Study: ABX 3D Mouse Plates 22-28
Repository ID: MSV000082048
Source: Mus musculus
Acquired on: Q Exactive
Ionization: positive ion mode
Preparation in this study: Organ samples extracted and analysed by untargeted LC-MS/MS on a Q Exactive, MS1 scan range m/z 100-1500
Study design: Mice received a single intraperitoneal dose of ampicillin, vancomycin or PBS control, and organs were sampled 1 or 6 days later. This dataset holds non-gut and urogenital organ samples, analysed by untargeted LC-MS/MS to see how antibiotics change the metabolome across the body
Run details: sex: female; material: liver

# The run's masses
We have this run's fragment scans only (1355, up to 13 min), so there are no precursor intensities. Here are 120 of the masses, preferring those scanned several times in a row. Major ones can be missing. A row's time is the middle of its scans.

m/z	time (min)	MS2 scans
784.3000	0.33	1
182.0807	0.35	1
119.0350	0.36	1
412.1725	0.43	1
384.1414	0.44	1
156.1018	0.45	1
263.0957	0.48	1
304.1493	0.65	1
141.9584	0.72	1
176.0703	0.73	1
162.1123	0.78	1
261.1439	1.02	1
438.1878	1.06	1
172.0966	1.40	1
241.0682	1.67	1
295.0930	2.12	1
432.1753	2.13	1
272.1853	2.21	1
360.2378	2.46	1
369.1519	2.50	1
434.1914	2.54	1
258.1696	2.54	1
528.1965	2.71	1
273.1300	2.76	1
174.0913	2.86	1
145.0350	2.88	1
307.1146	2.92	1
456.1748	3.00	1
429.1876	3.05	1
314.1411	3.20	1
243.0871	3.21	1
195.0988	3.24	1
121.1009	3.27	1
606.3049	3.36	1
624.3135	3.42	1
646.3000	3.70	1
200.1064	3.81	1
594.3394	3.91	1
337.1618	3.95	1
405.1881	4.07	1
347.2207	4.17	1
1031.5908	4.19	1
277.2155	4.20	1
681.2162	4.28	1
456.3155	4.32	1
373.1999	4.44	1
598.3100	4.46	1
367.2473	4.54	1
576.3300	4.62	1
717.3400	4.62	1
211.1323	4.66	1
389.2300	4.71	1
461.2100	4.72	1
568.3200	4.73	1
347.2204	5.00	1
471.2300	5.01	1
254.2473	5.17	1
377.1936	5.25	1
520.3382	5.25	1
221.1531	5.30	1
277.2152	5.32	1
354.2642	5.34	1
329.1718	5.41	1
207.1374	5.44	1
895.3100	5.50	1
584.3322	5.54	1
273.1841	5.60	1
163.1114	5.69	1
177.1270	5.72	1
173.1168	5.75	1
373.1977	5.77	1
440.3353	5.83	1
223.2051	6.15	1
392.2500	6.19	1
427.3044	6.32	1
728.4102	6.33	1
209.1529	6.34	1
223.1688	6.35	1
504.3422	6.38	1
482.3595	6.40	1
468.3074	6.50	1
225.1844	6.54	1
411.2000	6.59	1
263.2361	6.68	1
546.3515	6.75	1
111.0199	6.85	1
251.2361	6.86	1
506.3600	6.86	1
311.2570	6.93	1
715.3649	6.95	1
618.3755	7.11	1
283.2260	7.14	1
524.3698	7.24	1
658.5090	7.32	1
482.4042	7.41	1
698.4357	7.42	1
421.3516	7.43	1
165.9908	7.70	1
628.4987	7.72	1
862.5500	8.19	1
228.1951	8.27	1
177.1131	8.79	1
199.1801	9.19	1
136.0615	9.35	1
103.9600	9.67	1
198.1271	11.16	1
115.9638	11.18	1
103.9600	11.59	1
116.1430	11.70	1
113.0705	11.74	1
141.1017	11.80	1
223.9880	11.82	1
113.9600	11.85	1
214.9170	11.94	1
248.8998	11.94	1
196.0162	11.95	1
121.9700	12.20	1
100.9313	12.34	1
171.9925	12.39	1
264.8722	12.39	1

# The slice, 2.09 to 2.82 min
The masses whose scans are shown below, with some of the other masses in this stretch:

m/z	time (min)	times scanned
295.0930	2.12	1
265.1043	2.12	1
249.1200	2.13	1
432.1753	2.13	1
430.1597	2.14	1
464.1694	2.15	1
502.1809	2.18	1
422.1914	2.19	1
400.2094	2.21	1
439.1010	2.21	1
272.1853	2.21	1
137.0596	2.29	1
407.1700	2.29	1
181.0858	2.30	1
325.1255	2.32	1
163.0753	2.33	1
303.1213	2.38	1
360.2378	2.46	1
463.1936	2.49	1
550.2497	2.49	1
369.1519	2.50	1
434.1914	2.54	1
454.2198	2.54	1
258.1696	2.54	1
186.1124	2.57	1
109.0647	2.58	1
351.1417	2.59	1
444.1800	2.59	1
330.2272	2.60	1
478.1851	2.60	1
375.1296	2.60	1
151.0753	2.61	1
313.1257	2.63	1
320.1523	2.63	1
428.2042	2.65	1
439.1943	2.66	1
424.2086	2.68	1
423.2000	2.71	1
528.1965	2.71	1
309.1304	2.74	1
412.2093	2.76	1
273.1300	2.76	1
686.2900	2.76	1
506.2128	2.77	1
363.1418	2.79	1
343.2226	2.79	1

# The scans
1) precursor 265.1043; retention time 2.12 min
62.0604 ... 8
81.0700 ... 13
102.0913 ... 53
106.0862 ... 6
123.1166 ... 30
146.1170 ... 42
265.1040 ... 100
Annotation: Small ions: 146.1170 C7H16NO2+, 123.1166 C9H15+, 106.0862 C4H12NO2+, 102.0913 C5H12NO+, 81.0700 C6H9+, 62.0604 C2H8NO+. Candidate ion formulas, none certain: C10H21N2O2S2+, score 0.09. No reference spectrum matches.

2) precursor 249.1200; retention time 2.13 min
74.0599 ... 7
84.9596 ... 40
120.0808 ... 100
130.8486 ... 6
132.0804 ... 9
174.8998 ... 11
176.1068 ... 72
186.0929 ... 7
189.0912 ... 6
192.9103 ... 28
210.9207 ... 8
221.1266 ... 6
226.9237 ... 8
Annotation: Small ions: 120.0808 C8H10N+, 74.0599 C3H8NO+. Formula: undetermined. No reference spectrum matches.

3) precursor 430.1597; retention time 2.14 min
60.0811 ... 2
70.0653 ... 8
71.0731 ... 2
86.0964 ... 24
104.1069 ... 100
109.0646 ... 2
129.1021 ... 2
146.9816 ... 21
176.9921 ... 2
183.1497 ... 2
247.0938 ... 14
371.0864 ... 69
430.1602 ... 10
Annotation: Mass differences fit C3H9N to 371.0864. Small ions: 104.1069 C5H14NO+, 86.0964 C5H12N+, 70.0653 C4H8N+. Formula: undetermined. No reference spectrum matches.

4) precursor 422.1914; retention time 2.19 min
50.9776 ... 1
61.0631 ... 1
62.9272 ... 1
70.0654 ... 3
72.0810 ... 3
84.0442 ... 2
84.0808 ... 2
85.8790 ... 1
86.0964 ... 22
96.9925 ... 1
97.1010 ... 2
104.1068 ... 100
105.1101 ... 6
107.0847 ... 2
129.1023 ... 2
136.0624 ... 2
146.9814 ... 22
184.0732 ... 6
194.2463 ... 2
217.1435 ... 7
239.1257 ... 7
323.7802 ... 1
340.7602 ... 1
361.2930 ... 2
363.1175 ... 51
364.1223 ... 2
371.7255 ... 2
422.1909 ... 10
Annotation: A weak lead: LPC 8:0;O, C16H34NO8P, [M+Na]+. (p = 0.81).
Peak formulas, by exact mass:
422.1909: precursor
363.1175: C13H25NaO8P+ (loss of C3H9N)
239.1257: C11H20NaO4+
217.1435: C11H21O4+
146.9814: C2H5NaO4P+
104.1068: C5H14NO+
86.0964: C5H12N+

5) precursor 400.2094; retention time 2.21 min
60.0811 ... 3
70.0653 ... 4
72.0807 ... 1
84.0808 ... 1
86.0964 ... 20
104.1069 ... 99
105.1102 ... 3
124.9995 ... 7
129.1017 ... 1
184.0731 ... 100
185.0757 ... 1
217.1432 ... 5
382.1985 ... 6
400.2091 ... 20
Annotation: Comes out with scan 4, and together they fit one molecule, C16H34NO8P, as [M+Na]+ there and [M+H]+ here. A weak lead: LPC 8:0;O, C16H34NO8P, [M+H]+. (p = 0.62).
Peak formulas, by exact mass:
400.2091: precursor
382.1985: C16H33NO7P+ (loss of H2O)
217.1432: C11H21O4+
184.0731: C5H15NO4P+
124.9995: C2H6O4P+
104.1069: C5H14NO+
86.0964: C5H12N+

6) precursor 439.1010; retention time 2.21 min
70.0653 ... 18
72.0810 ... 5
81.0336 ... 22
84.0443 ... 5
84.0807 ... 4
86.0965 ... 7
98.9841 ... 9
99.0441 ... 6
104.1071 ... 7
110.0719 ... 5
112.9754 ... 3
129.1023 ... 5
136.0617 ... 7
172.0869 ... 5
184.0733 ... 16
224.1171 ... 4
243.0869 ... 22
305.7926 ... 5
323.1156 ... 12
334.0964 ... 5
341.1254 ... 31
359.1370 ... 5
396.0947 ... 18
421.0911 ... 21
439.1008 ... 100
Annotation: Likely formula C17H19N4O8P ([M+H]+, ion C17H20N4O8P+). (p = 0.91). Class: Pteridines and derivatives.
Peak formulas, by exact mass:
439.1008: precursor
421.0911: C17H18N4O7P+ (loss of H2O)
396.0947: C16H19N3O7P+ (loss of HNCO)
323.1156: C15H20N2O4P+
224.1171: C14H14N3+
172.0869: C10H10N3+
129.1023: C6H13N2O+
104.1071: C5H14NO+
99.0441: C5H7O2+
98.9841: H4O4P+
86.0965: C5H12N+
84.0807: C5H10N+
84.0443: C4H6NO+
81.0336: C5H5O+
72.0810: C4H10N+
70.0653: C4H8N+
Structure candidates, most likely first:
Cc1cc2nc3c(O)nc(=O)nc-3n(CC(O)C(O)C3COP(=O)(O)O3)c2cc1C as [M+H]+ (17%)
flavin mononucleotide, Cc1cc2nc3c(O)nc(=O)nc-3n(CC(O)C(O)C(O)COP(=O)(O)O)c2cc1C as [M+H-H2O]+ (4%)
not listed (79%)

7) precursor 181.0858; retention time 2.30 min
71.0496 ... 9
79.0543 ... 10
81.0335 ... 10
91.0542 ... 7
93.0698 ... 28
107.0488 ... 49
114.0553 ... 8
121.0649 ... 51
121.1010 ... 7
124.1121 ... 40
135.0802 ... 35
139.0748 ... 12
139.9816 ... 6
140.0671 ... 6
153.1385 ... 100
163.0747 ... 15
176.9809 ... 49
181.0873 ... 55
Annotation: Mass differences fit H2O to 163.0747, C2H2O to 139.0748, CH2O2 to 135.0802, C2H4O2 to 121.0649. Small ions: 135.0802 C9H11O+, 121.1010 C9H13+, 121.0649 C8H9O+, 114.0553 C5H8NO2+, 107.0488 C7H7O+, 93.0698 C7H9+, 91.0542 C7H7+, 81.0335 C5H5O+, 79.0543 C6H7+, 71.0496 C4H7O+. Formula: undetermined. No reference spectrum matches.

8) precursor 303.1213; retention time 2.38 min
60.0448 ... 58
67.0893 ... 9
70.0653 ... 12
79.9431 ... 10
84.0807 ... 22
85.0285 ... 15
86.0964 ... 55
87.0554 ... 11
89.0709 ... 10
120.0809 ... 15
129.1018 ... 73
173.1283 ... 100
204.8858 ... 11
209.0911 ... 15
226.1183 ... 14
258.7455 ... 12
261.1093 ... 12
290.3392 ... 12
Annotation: Small ions: 173.1283 C8H17N2O2+, 129.1018 C6H13N2O+, 120.0809 C8H10N+, 89.0709 C3H9N2O+, 87.0554 C3H7N2O+, 86.0964 C5H12N+, 85.0285 C4H5O2+, 84.0807 C5H10N+, 70.0653 C4H8N+, 60.0448 C2H6NO+. Formula: undetermined. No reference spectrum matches.

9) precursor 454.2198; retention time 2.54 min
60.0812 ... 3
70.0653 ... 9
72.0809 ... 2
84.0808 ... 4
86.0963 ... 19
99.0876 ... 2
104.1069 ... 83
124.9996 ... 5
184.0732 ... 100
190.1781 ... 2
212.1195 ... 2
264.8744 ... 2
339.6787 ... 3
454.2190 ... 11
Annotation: A weak lead: LPC 11:2;O2, C19H36NO9P, [M+H]+. (p = 0.74).
Peak formulas, by exact mass:
454.2190: precursor
184.0732: C5H15NO4P+
124.9996: C2H6O4P+
104.1069: C5H14NO+
86.0963: C5H12N+
70.0653: C4H8N+

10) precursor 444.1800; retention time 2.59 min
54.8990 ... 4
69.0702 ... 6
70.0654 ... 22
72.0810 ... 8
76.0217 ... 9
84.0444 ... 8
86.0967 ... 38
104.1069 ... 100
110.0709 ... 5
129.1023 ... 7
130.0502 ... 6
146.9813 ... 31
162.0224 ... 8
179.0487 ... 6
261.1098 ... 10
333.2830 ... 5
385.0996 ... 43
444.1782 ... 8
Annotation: Likely formula C19H29N3O7S ([M+H]+, ion C19H30N3O7S+). A better scan would help confirm this. (p = 0.70).
Peak formulas, by exact mass:
444.1782: precursor
162.0224: C5H8NO3S+
130.0502: C5H8NO3+
129.1023: C6H13N2O+
110.0709: C5H8N3+
104.1069: C5H14NO+
86.0967: C5H12N+
84.0444: C4H6NO+
76.0217: C2H6NS+
72.0810: C4H10N+
70.0654: C4H8N+
69.0702: C5H9+
Structure candidates for C19H29N3O7S [M+H]+, most likely first:
CCCCC=CC=CC(=O)NC(CCC(=O)NC(CS)C(=O)NCC(=O)O)C(=O)O (in silico) (12%)
not listed (88%)

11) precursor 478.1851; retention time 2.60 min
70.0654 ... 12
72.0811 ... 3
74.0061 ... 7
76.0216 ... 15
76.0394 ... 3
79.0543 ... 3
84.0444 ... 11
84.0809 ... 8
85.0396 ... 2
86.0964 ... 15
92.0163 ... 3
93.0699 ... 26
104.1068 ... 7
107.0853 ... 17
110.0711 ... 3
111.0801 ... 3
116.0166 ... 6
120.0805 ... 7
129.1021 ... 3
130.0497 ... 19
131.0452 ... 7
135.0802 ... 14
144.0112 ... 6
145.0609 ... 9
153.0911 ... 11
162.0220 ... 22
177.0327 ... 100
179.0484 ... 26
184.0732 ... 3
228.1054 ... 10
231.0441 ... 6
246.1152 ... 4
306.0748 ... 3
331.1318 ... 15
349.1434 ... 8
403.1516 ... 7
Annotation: Small ions: 153.0911 C9H13O2+, 145.0609 C5H9N2O3+, 135.0802 C9H11O+, 130.0497 C5H8NO3+, 120.0805 C8H10N+, 107.0853 C8H11+, 104.1068 C5H14NO+, 93.0699 C7H9+, 86.0964 C5H12N+, 84.0809 C5H10N+, 84.0444 C4H6NO+, 70.0654 C4H8N+. Candidate ion formulas, none certain: C19H32N3O9S+, score 0.11. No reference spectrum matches.

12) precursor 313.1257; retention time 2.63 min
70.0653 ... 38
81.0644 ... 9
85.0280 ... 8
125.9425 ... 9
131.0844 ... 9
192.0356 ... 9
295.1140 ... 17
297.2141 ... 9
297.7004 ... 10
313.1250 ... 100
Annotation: Small ions: 85.0280 C4H5O2+, 70.0653 C4H8N+. Formula: undetermined. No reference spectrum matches.

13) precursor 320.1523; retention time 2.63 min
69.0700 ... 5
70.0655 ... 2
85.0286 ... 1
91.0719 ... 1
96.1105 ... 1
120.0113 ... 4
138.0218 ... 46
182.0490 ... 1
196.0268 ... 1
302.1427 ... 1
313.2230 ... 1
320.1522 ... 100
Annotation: Candidate ion formulas, none certain: C14H26NO5S+, score 0.53. The first would be C14H25NO5S as [M+H]+. If C14H26NO5S+: peaks explained: 138.0218 C3H8NO3S+, 120.0113 C3H6NO2S+, 70.0655 C4H8N+, 69.0700 C5H9+. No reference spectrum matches.

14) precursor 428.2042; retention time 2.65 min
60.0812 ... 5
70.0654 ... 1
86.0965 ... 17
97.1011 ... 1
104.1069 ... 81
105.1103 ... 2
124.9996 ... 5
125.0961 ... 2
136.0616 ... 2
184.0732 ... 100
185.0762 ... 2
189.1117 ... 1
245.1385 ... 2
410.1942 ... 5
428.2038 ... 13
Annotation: Probably LPC 9:1;O2, C17H34NO9P, as [M+H]+. (p = 0.78).
Peak formulas, by exact mass:
428.2038: precursor
410.1942: C17H33NO8P+ (loss of H2O)
184.0732: C5H15NO4P+
124.9996: C2H6O4P+
104.1069: C5H14NO+
86.0965: C5H12N+
60.0812: C3H10N+

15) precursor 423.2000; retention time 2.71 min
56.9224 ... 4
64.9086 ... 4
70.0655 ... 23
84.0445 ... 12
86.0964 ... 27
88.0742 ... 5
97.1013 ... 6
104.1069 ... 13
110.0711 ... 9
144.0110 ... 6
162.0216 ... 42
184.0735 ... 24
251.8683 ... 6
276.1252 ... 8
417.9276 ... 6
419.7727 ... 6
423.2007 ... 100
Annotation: Small ions: 110.0711 C5H8N3+, 104.1069 C5H14NO+, 97.1013 C7H13+, 86.0964 C5H12N+, 84.0445 C4H6NO+, 70.0655 C4H8N+. Formula: undetermined. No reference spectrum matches.

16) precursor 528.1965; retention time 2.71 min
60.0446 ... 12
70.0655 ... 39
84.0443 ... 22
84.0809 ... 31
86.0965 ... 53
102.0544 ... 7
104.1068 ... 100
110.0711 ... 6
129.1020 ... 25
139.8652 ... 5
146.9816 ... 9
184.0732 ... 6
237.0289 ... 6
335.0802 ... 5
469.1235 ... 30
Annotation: Mass differences fit C3H9N to 469.1235. Small ions: 129.1020 C6H13N2O+, 110.0711 C5H8N3+, 104.1068 C5H14NO+, 102.0544 C4H8NO2+, 86.0965 C5H12N+, 84.0809 C5H10N+, 84.0443 C4H6NO+, 70.0655 C4H8N+, 60.0446 C2H6NO+. Candidate ion formulas, none certain: C26H30N3O9+, score 0.38. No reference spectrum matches.

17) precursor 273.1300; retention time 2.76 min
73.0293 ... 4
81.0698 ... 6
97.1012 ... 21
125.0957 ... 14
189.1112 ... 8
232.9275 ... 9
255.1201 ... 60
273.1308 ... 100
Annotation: Mass differences fit H2O to 255.1201. Candidate ion formulas, none certain: C11H22NaO6+, score 0.81. The first would be C11H22O6 as [M+Na]+. If C11H22NaO6+: peaks explained: 255.1201 C11H20NaO5+, 189.1112 C9H17O4+, 125.0957 C8H13O+, 97.1012 C7H13+, 81.0698 C6H9+. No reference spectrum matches.

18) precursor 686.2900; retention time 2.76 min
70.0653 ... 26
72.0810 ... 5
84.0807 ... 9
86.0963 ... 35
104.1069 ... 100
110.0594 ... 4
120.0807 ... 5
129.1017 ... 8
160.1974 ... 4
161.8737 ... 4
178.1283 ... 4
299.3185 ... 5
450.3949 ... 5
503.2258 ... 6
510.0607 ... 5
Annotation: Small ions: 129.1017 C6H13N2O+, 120.0807 C8H10N+, 104.1069 C5H14NO+, 86.0963 C5H12N+, 84.0807 C5H10N+, 70.0653 C4H8N+. Candidate ion formulas, none certain: C34H44N3O12+, score 0.12. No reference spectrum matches.

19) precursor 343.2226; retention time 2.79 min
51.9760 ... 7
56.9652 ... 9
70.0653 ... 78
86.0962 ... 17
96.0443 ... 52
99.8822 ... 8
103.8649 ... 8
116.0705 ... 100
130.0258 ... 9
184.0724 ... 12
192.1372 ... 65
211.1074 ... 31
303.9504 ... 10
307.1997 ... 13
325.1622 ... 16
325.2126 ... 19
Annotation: Ion formula probably C17H31N2O5+. (p = 0.74). Class: Carboxylic acids and derivatives.
Peak formulas, by exact mass:
325.2126: C17H29N2O4+ (loss of H2O)
211.1074: C10H15N2O3+
192.1372: C12H18NO+
116.0705: C5H10NO2+
96.0443: C5H6NO+
86.0962: C5H12N+
70.0653: C4H8N+

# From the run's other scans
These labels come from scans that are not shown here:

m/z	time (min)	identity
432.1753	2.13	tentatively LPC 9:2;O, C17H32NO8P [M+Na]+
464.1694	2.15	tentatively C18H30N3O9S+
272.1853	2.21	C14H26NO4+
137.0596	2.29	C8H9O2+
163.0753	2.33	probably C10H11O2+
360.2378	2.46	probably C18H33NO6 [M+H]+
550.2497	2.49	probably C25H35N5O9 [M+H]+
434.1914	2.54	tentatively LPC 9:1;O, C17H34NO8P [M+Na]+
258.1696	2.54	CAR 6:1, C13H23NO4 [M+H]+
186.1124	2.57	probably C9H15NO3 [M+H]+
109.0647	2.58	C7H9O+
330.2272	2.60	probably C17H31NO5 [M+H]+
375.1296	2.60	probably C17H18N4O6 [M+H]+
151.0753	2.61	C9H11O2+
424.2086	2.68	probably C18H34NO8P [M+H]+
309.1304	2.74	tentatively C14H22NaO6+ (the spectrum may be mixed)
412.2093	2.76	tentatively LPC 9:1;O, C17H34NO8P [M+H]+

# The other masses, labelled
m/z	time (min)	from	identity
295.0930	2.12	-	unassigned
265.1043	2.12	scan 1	unassigned
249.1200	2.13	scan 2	unassigned
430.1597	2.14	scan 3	unassigned
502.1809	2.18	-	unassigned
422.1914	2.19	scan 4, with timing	probably [M+Na]+ of the molecule that gives 400.2094 (tentatively LPC 8:0;O)
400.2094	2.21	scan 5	tentatively LPC 8:0;O, C16H34NO8P [M+H]+
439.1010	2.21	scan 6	probably C17H19N4O8P [M+H]+
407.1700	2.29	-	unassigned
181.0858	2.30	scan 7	unassigned
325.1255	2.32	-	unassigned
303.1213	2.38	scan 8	unassigned
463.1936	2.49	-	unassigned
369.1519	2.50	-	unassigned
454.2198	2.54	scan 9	tentatively LPC 11:2;O2, C19H36NO9P [M+H]+
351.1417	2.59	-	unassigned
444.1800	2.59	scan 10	probably C19H29N3O7S [M+H]+
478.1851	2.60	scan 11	unassigned
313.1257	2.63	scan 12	unassigned
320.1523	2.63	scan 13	unassigned
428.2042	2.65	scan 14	likely LPC 9:1;O2, C17H34NO9P [M+H]+
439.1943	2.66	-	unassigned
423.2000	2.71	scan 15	unassigned
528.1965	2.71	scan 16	unassigned
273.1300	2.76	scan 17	unassigned
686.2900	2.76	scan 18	unassigned
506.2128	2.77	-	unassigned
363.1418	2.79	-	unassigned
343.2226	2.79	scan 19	tentatively C17H31N2O5+

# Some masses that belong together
- At 2.21 min, 2 masses probably come from one molecule, tentatively LPC 8:0;O (C16H34NO8P): 400.2094 [M+H]+ and 422.1914 [M+Na]+.